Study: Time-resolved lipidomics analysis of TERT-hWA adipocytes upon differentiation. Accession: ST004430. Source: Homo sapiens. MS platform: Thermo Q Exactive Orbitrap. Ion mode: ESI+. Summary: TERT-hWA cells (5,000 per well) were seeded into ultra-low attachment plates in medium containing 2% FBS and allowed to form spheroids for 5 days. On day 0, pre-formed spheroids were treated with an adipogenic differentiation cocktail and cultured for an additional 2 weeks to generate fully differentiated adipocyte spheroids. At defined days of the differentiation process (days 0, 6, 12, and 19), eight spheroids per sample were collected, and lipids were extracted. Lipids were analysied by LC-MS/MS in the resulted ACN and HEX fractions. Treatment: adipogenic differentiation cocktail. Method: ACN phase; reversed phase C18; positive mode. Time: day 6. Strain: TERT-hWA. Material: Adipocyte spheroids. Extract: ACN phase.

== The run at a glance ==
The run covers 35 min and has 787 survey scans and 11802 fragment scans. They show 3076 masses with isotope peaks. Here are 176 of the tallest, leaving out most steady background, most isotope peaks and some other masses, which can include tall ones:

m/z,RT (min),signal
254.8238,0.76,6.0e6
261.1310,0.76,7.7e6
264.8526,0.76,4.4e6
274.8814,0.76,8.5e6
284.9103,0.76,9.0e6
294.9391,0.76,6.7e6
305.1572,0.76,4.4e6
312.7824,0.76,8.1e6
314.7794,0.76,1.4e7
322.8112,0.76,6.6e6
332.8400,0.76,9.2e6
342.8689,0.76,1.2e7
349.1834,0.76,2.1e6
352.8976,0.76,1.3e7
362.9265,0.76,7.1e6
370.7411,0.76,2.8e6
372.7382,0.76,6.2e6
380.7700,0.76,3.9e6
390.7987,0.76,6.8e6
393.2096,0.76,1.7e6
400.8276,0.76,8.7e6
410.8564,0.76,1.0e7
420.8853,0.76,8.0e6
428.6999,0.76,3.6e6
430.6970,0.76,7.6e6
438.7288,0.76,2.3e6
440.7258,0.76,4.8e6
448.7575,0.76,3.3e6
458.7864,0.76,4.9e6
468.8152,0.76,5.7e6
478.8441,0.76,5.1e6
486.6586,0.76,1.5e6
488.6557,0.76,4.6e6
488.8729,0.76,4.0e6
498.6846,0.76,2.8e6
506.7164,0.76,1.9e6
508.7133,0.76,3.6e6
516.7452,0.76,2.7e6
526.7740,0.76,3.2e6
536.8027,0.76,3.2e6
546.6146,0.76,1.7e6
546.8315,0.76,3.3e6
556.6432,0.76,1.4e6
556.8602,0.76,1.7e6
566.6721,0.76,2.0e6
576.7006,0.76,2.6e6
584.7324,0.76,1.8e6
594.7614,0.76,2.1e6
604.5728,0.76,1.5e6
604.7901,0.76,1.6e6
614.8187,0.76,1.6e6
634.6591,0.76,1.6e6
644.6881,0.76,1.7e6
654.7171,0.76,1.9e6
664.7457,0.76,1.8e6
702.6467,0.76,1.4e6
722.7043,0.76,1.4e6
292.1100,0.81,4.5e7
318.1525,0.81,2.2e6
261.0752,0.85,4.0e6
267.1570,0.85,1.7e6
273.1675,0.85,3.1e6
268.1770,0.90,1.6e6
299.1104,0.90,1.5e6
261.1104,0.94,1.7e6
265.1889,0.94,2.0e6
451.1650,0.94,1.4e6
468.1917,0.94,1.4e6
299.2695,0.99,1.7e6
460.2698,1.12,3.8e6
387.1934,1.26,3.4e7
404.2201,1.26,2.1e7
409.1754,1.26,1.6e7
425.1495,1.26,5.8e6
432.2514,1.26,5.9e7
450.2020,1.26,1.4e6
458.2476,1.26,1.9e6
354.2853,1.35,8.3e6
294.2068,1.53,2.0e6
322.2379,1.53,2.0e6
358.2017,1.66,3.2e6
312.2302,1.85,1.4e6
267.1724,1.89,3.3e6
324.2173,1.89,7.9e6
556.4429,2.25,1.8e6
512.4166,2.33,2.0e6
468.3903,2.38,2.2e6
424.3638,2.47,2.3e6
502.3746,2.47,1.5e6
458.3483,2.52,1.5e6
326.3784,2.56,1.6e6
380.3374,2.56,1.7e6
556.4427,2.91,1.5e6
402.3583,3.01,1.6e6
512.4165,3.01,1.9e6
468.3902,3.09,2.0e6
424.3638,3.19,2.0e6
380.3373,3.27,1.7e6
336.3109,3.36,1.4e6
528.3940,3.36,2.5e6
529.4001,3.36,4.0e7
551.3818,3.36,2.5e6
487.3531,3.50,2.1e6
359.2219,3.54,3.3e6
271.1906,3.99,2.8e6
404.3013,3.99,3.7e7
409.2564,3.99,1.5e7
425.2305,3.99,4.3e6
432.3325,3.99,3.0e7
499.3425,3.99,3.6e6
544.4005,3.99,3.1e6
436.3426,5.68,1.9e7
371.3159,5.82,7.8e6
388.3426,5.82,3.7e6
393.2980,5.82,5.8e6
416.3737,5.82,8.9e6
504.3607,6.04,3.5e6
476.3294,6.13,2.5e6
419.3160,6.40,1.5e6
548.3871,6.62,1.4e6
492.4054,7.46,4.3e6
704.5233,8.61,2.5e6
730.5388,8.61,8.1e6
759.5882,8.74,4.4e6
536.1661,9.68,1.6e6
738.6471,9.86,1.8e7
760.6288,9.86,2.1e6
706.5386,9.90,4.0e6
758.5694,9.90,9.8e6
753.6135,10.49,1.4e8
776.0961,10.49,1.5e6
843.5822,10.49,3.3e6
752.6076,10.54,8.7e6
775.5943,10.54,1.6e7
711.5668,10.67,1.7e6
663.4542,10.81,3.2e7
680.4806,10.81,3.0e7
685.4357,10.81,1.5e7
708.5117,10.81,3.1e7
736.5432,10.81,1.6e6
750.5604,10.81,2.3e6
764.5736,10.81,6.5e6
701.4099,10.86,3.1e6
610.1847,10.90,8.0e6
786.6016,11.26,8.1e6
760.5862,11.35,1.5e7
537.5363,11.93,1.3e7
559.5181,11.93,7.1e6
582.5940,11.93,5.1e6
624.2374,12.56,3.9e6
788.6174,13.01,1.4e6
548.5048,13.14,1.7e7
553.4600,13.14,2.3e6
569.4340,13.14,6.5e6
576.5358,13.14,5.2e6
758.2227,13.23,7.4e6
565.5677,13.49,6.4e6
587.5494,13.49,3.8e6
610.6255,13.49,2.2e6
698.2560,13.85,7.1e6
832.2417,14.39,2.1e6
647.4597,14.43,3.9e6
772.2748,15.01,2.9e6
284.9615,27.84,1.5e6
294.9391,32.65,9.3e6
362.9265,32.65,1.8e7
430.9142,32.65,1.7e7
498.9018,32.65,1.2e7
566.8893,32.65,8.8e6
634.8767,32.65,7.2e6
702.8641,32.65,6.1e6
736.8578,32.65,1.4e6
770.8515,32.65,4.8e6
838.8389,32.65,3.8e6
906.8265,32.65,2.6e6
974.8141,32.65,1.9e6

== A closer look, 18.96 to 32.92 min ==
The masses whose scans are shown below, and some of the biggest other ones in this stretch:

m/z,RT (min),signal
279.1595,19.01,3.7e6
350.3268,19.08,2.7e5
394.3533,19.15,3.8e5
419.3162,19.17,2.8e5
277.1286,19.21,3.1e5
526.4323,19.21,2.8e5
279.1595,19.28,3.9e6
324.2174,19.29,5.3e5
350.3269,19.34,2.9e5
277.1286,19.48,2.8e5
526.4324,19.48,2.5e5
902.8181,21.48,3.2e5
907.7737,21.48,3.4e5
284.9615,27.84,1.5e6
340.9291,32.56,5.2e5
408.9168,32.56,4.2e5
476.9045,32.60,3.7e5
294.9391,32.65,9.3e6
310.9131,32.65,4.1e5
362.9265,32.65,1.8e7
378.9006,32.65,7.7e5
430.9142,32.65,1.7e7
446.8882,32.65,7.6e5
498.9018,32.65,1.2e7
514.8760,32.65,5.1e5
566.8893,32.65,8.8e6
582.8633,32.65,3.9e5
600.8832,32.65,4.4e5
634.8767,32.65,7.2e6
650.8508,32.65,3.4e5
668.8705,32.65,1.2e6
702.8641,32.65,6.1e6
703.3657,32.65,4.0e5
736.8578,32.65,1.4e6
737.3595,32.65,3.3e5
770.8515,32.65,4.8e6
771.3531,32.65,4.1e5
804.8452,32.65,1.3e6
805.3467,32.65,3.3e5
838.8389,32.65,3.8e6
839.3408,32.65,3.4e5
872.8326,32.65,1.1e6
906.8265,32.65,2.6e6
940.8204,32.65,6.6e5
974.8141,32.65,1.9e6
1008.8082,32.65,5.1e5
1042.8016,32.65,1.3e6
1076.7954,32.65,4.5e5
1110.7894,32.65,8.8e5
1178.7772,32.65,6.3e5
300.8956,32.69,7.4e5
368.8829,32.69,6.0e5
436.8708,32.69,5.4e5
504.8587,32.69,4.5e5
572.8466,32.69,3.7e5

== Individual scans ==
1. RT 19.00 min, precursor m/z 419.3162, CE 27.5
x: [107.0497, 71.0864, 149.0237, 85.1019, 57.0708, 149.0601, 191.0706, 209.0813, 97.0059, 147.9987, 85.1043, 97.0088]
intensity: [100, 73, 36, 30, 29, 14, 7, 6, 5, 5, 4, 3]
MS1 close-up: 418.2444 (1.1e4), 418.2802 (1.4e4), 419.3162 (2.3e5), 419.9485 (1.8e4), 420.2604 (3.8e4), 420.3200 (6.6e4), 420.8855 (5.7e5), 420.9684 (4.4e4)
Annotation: Likely formula C26H42O4 ([M+H]+, ion C26H43O4+). Estimated probability 0.98.
Peak formulas, by exact mass: 57.0708 = C4H9+; 71.0864 = C5H11+; 85.1019 = C6H13+; 107.0497 = C7H7O+; 149.0237 = C8H5O3+; 149.0601 = C9H9O2+; 191.0706 = C11H11O3+; 209.0813 = C11H13O4+

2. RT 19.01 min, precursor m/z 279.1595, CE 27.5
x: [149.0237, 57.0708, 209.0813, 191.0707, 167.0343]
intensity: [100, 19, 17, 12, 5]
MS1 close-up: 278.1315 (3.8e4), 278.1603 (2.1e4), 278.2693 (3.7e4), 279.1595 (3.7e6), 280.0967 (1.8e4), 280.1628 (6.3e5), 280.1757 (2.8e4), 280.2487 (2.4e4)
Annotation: Likely formula C16H22O4 ([M+H]+, ion C16H23O4+). Estimated probability 0.95. Class: Benzene and substituted derivatives.
Peak formulas, by exact mass: 57.0708 = C4H9+; 149.0237 = C8H5O3+; 167.0343 = C8H7O4+; 191.0707 = C11H11O3+ (loss of C5H12O); 209.0813 = C11H13O4+ (loss of C5H10)
Structure candidates for C16H22O4 [M+H]+, most likely first: 2-O-pentan-2-yl 1-O-propyl benzene-1,2-dicarboxylate, CCCOC(=O)c1ccccc1C(=O)OC(C)CCC 0.06; Dibutyl phthalate, CCCCOC(=O)c1ccccc1C(=O)OCCCC 0.04; Diisobutyl phthalate, CC(C)COC(=O)c1ccccc1C(=O)OCC(C)C 0.03; none of these 0.87

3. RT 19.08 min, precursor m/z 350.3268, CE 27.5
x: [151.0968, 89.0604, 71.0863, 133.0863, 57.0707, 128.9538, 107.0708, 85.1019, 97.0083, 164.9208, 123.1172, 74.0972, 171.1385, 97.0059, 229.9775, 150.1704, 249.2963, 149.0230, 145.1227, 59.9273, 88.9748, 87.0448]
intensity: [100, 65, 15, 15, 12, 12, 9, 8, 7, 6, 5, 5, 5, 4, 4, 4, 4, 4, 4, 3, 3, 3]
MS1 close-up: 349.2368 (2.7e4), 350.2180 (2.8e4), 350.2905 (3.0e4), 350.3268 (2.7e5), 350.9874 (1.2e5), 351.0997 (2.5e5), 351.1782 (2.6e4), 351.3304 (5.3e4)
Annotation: Likely formula C19H40O4 ([M+NH4]+, ion C19H44NO4+). Estimated probability 0.90.
Peak formulas, by exact mass: 57.0707 = C4H9+; 71.0863 = C5H11+; 85.1019 = C6H13+; 107.0708 = C4H11O3+; 123.1172 = C9H15+; 151.0968 = C6H15O4+; 171.1385 = C10H19O2+
Structure candidates for C19H40O4 [M+NH4]+, most likely first: 2-[2-(2-tridecoxyethoxy)ethoxy]ethanol, CCCCCCCCCCCCCOCCOCCOCCO 0.50; 2-[2-(2-tridecan-2-yloxyethoxy)ethoxy]ethanol, CCCCCCCCCCCC(C)OCCOCCOCCO 0.07; 2-[2-[2-(11-methyldodecoxy)ethoxy]ethoxy]ethanol, CC(C)CCCCCCCCCCOCCOCCOCCO 0.03; none of these 0.40

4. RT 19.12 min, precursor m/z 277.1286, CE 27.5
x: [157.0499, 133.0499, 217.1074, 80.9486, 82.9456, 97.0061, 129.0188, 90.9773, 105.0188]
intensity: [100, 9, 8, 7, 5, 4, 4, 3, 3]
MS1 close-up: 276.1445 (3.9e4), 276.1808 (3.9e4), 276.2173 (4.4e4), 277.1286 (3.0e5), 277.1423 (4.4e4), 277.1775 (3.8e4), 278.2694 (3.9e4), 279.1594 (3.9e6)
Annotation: Neutral formula C12H20O7 ([M+H]+); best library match Triethyl citrate, SMILES C(=O)(OCC)C(O)(CC(=O)OCC)CC(=O)OCC.
Peak formulas, by exact mass: 105.0188 = C3H5O4+; 129.0188 = C5H5O4+; 133.0499 = C5H9O4+; 157.0499 = C7H9O4+

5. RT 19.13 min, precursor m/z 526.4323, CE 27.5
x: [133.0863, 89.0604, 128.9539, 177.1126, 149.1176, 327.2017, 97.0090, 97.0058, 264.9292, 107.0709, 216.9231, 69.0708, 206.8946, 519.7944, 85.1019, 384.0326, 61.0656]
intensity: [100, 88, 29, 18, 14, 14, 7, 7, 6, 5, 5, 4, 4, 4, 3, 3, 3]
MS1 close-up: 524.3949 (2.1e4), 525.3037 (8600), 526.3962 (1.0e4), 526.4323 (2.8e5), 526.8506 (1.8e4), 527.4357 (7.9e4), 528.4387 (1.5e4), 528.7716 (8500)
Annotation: Likely formula C27H56O8 ([M+NH4]+, ion C27H60NO8+). Estimated probability 0.92. Class: Organooxygen compounds.
Peak formulas, by exact mass: 69.0708 = C5H9+; 107.0709 = C4H11O3+; 149.1176 = C7H17O3+; 327.2017 = C14H31O8+
Structure candidates for C27H56O8 [M+NH4]+, most likely first: CCCCCCCCCCCCCOCCOCCOCCOCCOCCOCCOCCO 0.27; CC(C)CCCCCCCCCCOCCOCCOCCOCCOCCOCCOCCO 0.07; CCCCCCCCCCCC(C)OCCOCCOCCOCCOCCOCCOCCO (in silico) 0.04; none of these 0.62

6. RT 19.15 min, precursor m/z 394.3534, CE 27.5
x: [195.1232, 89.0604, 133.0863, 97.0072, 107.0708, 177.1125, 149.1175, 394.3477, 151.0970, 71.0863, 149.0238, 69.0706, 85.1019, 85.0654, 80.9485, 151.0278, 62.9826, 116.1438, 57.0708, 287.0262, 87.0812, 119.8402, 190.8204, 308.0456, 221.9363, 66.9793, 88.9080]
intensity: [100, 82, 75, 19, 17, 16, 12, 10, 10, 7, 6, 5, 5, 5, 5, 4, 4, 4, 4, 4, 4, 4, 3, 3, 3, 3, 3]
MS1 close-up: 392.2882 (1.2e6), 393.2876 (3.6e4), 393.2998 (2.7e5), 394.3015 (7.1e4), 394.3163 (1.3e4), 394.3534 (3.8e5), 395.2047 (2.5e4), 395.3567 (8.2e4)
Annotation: Likely formula C21H44O5 ([M+NH4]+, ion C21H48NO5+). Estimated probability 0.95.
Peak formulas, by exact mass: 69.0706 = C5H9+; 71.0863 = C5H11+; 85.0654 = C5H9O+; 85.1019 = C6H13+; 107.0708 = C4H11O3+; 149.1175 = C7H17O3+; 151.0970 = C6H15O4+; 195.1232 = C8H19O5+
Structure candidates for C21H44O5 [M+NH4]+, most likely first: 2-[2-[2-(2-tridecoxyethoxy)ethoxy]ethoxy]ethanol, CCCCCCCCCCCCCOCCOCCOCCOCCO 0.13; 2-[2-[2-(2-tridecan-7-yloxyethoxy)ethoxy]ethoxy]ethanol, CCCCCCC(CCCCCC)OCCOCCOCCOCCO 0.06; CCCCCCCCCCCC(C)OCCOCCOCCOCCO (in silico) 0.04; none of these 0.77

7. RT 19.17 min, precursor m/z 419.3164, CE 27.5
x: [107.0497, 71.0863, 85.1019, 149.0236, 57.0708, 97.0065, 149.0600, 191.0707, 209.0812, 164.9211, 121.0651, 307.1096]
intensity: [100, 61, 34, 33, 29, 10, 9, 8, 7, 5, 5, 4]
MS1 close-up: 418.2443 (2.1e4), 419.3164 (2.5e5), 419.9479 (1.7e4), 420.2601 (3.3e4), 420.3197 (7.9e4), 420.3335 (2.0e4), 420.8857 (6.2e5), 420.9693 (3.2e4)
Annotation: Likely formula C26H42O4 ([M+H]+, ion C26H43O4+). Estimated probability 0.98.
Peak formulas, by exact mass: 57.0708 = C4H9+; 71.0863 = C5H11+; 85.1019 = C6H13+; 107.0497 = C7H7O+; 121.0651 = C8H9O+; 149.0236 = C8H5O3+; 149.0600 = C9H9O2+; 191.0707 = C11H11O3+; 209.0812 = C11H13O4+

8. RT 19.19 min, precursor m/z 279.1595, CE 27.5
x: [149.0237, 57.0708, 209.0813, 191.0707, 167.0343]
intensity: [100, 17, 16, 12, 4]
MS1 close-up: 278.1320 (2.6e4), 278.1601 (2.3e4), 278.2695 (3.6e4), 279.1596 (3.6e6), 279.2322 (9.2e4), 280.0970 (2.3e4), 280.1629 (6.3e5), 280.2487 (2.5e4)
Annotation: Likely formula C16H22O4 ([M+H]+, ion C16H23O4+). Estimated probability 0.95. Class: Benzene and substituted derivatives.
Peak formulas, by exact mass: 57.0708 = C4H9+; 149.0237 = C8H5O3+; 167.0343 = C8H7O4+; 191.0707 = C11H11O3+ (loss of C5H12O); 209.0813 = C11H13O4+ (loss of C5H10)
Structure candidates for C16H22O4 [M+H]+, most likely first: 2-O-pentan-2-yl 1-O-propyl benzene-1,2-dicarboxylate, CCCOC(=O)c1ccccc1C(=O)OC(C)CCC 0.06; Dibutyl phthalate, CCCCOC(=O)c1ccccc1C(=O)OCCCC 0.04; Diisobutyl phthalate, CC(C)COC(=O)c1ccccc1C(=O)OCC(C)C 0.03; none of these 0.87

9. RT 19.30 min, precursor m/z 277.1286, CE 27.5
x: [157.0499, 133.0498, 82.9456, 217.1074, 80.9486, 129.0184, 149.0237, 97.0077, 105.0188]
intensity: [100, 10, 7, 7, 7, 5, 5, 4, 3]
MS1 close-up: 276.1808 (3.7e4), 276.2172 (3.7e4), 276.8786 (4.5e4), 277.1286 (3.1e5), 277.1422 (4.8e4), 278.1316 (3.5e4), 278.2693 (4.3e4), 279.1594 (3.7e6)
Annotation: Level 2: Triethyl citrate | C12H20O7 | [M+H]+ | C(C(=O)OCC)C(O)(CC(=O)OCC)C(=O)OCC.
Peak formulas, by exact mass: 105.0188 = C3H5O4+; 129.0184 = C5H5O4+; 133.0498 = C5H9O4+; 157.0499 = C7H9O4+

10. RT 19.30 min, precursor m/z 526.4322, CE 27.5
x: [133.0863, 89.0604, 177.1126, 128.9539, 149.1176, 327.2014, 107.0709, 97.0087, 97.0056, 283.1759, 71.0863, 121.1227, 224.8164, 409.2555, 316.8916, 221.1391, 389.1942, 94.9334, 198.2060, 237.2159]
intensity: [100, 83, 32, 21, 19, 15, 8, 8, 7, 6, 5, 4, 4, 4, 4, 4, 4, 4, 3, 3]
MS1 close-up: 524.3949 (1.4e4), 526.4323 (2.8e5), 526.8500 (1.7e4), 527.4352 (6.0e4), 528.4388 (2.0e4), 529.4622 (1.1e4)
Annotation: Likely formula C27H56O8 ([M+NH4]+, ion C27H60NO8+). Estimated probability 0.91.
Peak formulas, by exact mass: 71.0863 = C5H11+; 107.0709 = C4H11O3+; 149.1176 = C7H17O3+; 283.1759 = C12H27O7+; 327.2014 = C14H31O8+
Structure candidates for C27H56O8 [M+NH4]+, most likely first: CCCCCCCCCCCCCOCCOCCOCCOCCOCCOCCOCCO 0.27; CC(C)CCCCCCCCCCOCCOCCOCCOCCOCCOCCOCCO 0.07; CCCCCCCCCCCC(C)OCCOCCOCCOCCOCCOCCOCCO (in silico) 0.04; none of these 0.62

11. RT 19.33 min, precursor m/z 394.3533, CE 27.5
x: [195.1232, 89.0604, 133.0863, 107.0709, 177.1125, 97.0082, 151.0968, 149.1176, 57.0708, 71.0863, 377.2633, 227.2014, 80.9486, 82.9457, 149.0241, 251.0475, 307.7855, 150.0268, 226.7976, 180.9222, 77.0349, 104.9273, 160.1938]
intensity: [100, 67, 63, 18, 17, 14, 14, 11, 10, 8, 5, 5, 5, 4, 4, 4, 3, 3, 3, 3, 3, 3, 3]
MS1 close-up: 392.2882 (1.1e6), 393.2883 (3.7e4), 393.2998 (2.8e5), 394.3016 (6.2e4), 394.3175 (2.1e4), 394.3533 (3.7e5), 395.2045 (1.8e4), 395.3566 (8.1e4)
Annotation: Likely formula C21H44O5 ([M+NH4]+, ion C21H48NO5+). Estimated probability 0.96. Class: Organooxygen compounds.
Peak formulas, by exact mass: 57.0708 = C4H9+; 71.0863 = C5H11+; 107.0709 = C4H11O3+; 149.1176 = C7H17O3+; 151.0968 = C6H15O4+; 195.1232 = C8H19O5+
Structure candidates for C21H44O5 [M+NH4]+, most likely first: 2-[2-[2-(2-tridecoxyethoxy)ethoxy]ethoxy]ethanol, CCCCCCCCCCCCCOCCOCCOCCOCCO 0.13; 2-[2-[2-(2-tridecan-7-yloxyethoxy)ethoxy]ethoxy]ethanol, CCCCCCC(CCCCCC)OCCOCCOCCOCCO 0.06; CCCCCCCCCCCC(C)OCCOCCOCCOCCO (in silico) 0.04; none of these 0.77

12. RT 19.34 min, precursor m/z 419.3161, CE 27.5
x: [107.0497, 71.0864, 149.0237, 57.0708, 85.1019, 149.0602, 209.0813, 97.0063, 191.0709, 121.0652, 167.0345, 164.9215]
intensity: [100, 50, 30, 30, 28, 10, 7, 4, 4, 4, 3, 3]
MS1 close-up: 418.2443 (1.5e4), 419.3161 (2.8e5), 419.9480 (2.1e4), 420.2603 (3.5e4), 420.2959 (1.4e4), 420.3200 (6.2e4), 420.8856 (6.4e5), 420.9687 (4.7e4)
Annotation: Likely formula C26H42O4 ([M+H]+, ion C26H43O4+). Estimated probability 0.98.
Peak formulas, by exact mass: 57.0708 = C4H9+; 71.0864 = C5H11+; 85.1019 = C6H13+; 107.0497 = C7H7O+; 121.0652 = C8H9O+; 149.0237 = C8H5O3+; 149.0602 = C9H9O2+; 191.0709 = C11H11O3+; 209.0813 = C11H13O4+

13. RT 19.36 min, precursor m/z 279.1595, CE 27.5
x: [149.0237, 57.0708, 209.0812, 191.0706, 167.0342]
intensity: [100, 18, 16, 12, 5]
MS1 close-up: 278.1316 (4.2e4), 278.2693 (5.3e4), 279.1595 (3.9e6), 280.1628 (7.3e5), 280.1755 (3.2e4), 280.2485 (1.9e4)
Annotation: Likely formula C16H22O4 ([M+H]+, ion C16H23O4+). Estimated probability 0.95.
Peak formulas, by exact mass: 57.0708 = C4H9+; 149.0237 = C8H5O3+; 167.0342 = C8H7O4+; 191.0706 = C11H11O3+ (loss of C5H12O); 209.0812 = C11H13O4+ (loss of C5H10)
Structure candidates for C16H22O4 [M+H]+, most likely first: 2-O-pentan-2-yl 1-O-propyl benzene-1,2-dicarboxylate, CCCOC(=O)c1ccccc1C(=O)OC(C)CCC 0.06; Dibutyl phthalate, CCCCOC(=O)c1ccccc1C(=O)OCCCC 0.04; Diisobutyl phthalate, CC(C)COC(=O)c1ccccc1C(=O)OCC(C)C 0.03; none of these 0.87

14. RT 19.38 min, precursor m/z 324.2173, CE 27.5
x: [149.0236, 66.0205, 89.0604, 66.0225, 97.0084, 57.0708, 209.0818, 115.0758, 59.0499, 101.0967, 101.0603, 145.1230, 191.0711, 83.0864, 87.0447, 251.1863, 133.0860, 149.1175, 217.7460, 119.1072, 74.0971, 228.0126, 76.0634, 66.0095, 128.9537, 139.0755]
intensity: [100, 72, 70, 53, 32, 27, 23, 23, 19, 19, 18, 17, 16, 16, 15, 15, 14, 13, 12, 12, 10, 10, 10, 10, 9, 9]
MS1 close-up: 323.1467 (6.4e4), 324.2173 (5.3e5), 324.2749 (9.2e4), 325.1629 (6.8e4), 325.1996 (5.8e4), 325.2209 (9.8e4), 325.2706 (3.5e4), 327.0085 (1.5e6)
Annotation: Composition C18H30NO4+; not identified further. Estimated probability 0.97.
Peak formulas, by exact mass: 57.0708 = C4H9+; 59.0499 = C3H7O+; 83.0864 = C6H11+; 87.0447 = C4H7O2+; 101.0603 = C5H9O2+; 101.0967 = C6H13O+; 115.0758 = C6H11O2+; 119.1072 = C6H15O2+; 139.0755 = C8H11O2+; 145.1230 = C8H17O2+; 149.0236 = C8H5O3+; 149.1175 = C7H17O3+; 209.0818 = C11H13O4+

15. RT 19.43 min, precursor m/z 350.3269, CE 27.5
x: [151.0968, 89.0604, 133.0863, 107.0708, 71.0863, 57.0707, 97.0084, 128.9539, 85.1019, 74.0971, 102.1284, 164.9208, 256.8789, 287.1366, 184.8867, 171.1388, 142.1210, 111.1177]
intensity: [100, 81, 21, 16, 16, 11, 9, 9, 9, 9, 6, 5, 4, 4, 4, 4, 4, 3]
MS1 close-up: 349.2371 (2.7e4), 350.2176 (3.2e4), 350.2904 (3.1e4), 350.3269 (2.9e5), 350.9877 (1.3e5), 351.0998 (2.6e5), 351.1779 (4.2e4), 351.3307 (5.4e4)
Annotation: Likely formula C19H40O4 ([M+NH4]+, ion C19H44NO4+). Estimated probability 0.91.
Peak formulas, by exact mass: 57.0707 = C4H9+; 71.0863 = C5H11+; 85.1019 = C6H13+; 107.0708 = C4H11O3+; 151.0968 = C6H15O4+
Structure candidates for C19H40O4 [M+NH4]+, most likely first: 2-[2-(2-tridecoxyethoxy)ethoxy]ethanol, CCCCCCCCCCCCCOCCOCCOCCO 0.50; 2-[2-(2-tridecan-2-yloxyethoxy)ethoxy]ethanol, CCCCCCCCCCCC(C)OCCOCCOCCO 0.07; 2-[2-[2-(11-methyldodecoxy)ethoxy]ethoxy]ethanol, CC(C)CCCCCCCCCCOCCOCCOCCO 0.03; none of these 0.40

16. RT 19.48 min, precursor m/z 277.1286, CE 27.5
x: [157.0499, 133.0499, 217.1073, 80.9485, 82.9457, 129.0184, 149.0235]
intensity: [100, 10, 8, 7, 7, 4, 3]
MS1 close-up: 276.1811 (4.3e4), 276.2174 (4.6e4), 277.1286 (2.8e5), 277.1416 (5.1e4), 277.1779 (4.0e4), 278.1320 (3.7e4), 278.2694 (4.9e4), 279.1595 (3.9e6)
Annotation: Level 2: Triethyl citrate | C12H20O7 | [M+H]+ | CCOC(=O)CC(O)(CC(=O)OCC)C(=O)OCC.
Peak formulas, by exact mass: 129.0184 = C5H5O4+; 133.0499 = C5H9O4+; 157.0499 = C7H9O4+

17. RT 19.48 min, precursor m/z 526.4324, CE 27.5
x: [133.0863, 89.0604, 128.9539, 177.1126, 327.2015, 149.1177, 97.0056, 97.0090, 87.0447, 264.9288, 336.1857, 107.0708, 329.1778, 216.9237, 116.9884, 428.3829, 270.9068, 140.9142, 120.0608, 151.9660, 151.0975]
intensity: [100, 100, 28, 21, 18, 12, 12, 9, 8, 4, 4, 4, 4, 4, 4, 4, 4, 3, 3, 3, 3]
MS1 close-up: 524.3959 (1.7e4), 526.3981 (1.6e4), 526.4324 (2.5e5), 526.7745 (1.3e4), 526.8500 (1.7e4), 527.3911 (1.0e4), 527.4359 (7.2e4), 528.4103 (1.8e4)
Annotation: Likely formula C27H56O8 ([M+NH4]+, ion C27H60NO8+). Estimated probability 0.91. Class: Organooxygen compounds.
Peak formulas, by exact mass: 87.0447 = C4H7O2+; 149.1177 = C7H17O3+; 327.2015 = C14H31O8+
Structure candidates for C27H56O8 [M+NH4]+, most likely first: CCCCCCCCCCCCCOCCOCCOCCOCCOCCOCCOCCO 0.27; CC(C)CCCCCCCCCCOCCOCCOCCOCCOCCOCCOCCO 0.07; CCCCCCCCCCCC(C)OCCOCCOCCOCCOCCOCCOCCO (in silico) 0.04; none of these 0.62

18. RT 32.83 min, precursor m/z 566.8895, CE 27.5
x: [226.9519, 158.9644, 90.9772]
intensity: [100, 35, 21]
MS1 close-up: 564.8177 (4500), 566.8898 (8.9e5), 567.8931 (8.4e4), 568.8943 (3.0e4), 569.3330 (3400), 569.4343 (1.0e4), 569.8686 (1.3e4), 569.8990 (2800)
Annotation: Likely salt cluster ion. Estimated probability 0.80.

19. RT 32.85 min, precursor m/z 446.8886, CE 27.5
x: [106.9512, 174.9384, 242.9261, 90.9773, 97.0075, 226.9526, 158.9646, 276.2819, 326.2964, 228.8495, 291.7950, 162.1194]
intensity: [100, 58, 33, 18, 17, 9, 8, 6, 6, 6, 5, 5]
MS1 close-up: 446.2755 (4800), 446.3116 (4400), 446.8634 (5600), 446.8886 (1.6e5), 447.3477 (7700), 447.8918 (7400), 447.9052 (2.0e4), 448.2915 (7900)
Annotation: Likely inorganic or metal-containing ion. Estimated probability 0.80.

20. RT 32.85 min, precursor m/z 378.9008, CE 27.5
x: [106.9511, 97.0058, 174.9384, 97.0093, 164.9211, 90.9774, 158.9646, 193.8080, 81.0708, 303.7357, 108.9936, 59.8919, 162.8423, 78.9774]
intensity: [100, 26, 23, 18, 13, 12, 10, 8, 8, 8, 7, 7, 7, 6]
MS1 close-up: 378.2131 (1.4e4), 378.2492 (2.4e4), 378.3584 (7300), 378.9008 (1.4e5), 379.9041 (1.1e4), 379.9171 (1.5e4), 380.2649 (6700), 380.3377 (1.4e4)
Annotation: Likely inorganic or metal-containing ion. Estimated probability 0.80.

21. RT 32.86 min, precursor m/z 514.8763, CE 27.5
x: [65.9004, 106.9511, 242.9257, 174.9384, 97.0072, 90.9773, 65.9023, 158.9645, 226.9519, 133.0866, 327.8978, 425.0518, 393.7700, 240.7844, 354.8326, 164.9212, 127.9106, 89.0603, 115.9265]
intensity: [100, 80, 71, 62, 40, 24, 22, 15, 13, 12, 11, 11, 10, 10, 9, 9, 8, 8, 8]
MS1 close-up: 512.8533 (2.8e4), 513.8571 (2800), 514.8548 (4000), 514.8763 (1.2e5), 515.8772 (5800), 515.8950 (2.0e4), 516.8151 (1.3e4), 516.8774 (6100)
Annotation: Likely inorganic or metal-containing ion. Estimated probability 0.80.

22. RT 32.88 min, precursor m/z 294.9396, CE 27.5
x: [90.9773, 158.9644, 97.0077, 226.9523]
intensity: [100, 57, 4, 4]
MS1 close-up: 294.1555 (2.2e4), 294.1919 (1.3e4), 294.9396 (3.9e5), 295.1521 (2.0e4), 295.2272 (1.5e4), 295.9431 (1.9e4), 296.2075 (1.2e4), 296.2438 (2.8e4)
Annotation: Likely salt cluster ion. Estimated probability 0.80.

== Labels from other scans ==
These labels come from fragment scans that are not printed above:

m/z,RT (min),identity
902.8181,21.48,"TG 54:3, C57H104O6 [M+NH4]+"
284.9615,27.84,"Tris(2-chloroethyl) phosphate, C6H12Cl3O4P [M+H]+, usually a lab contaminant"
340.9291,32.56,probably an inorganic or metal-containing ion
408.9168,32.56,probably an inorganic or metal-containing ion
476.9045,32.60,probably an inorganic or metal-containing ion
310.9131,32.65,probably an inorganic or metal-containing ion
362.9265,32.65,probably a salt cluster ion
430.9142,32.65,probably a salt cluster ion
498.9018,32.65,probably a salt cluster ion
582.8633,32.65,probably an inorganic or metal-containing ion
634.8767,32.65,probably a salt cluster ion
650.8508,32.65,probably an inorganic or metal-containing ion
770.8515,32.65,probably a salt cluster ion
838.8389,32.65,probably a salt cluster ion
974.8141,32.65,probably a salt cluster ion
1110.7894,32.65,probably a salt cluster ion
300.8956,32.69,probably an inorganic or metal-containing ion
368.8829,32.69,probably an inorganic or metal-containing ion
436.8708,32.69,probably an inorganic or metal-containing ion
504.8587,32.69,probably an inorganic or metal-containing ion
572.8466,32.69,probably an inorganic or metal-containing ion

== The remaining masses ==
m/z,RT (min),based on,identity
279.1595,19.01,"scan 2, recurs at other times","probably C16H22O4 [M+H]+ (perhaps background, or a peak's tail)"
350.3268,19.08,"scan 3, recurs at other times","probably C19H40O4 [M+NH4]+ (perhaps background, or a peak's tail)"
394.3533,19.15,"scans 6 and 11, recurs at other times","probably C21H44O5 [M+NH4]+ (perhaps background, or a peak's tail)"
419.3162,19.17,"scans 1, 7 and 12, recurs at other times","probably C26H42O4 [M+H]+ (perhaps background, or a peak's tail)"
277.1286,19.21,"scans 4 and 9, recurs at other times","putatively Triethyl citrate, C12H20O7 [M+H]+, usually a lab contaminant (perhaps background, or a peak's tail)"
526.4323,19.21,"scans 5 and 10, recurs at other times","probably C27H56O8 [M+NH4]+ (perhaps background, or a peak's tail)"
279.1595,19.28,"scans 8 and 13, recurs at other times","probably C16H22O4 [M+H]+ (perhaps background, or a peak's tail)"
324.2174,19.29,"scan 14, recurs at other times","C18H30NO4+ (perhaps background, or a peak's tail)"
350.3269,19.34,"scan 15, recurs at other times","probably C19H40O4 [M+NH4]+ (perhaps background, or a peak's tail)"
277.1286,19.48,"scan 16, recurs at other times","putatively Triethyl citrate, C12H20O7 [M+H]+, usually a lab contaminant (perhaps background, or a peak's tail)"
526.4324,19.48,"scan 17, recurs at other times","probably C27H56O8 [M+NH4]+ (perhaps background, or a peak's tail)"
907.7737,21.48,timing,probably [M+Na]+ of the molecule that gives 902.8181 (TG 54:3)
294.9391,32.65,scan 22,probably a salt cluster ion
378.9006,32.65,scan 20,probably an inorganic or metal-containing ion
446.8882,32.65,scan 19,probably an inorganic or metal-containing ion
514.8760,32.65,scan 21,probably an inorganic or metal-containing ion
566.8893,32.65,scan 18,probably a salt cluster ion
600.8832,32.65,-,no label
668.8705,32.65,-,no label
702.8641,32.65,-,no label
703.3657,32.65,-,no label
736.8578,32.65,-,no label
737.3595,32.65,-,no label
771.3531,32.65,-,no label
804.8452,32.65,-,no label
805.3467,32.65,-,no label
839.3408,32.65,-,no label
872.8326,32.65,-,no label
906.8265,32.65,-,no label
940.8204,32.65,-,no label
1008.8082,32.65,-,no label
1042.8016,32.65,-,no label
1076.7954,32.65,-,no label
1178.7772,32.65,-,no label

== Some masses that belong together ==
- At 21.48 min, 2 masses probably come from one molecule, TG 54:3 (C57H104O6): 902.8181 [M+NH4]+ and 907.7737 [M+Na]+.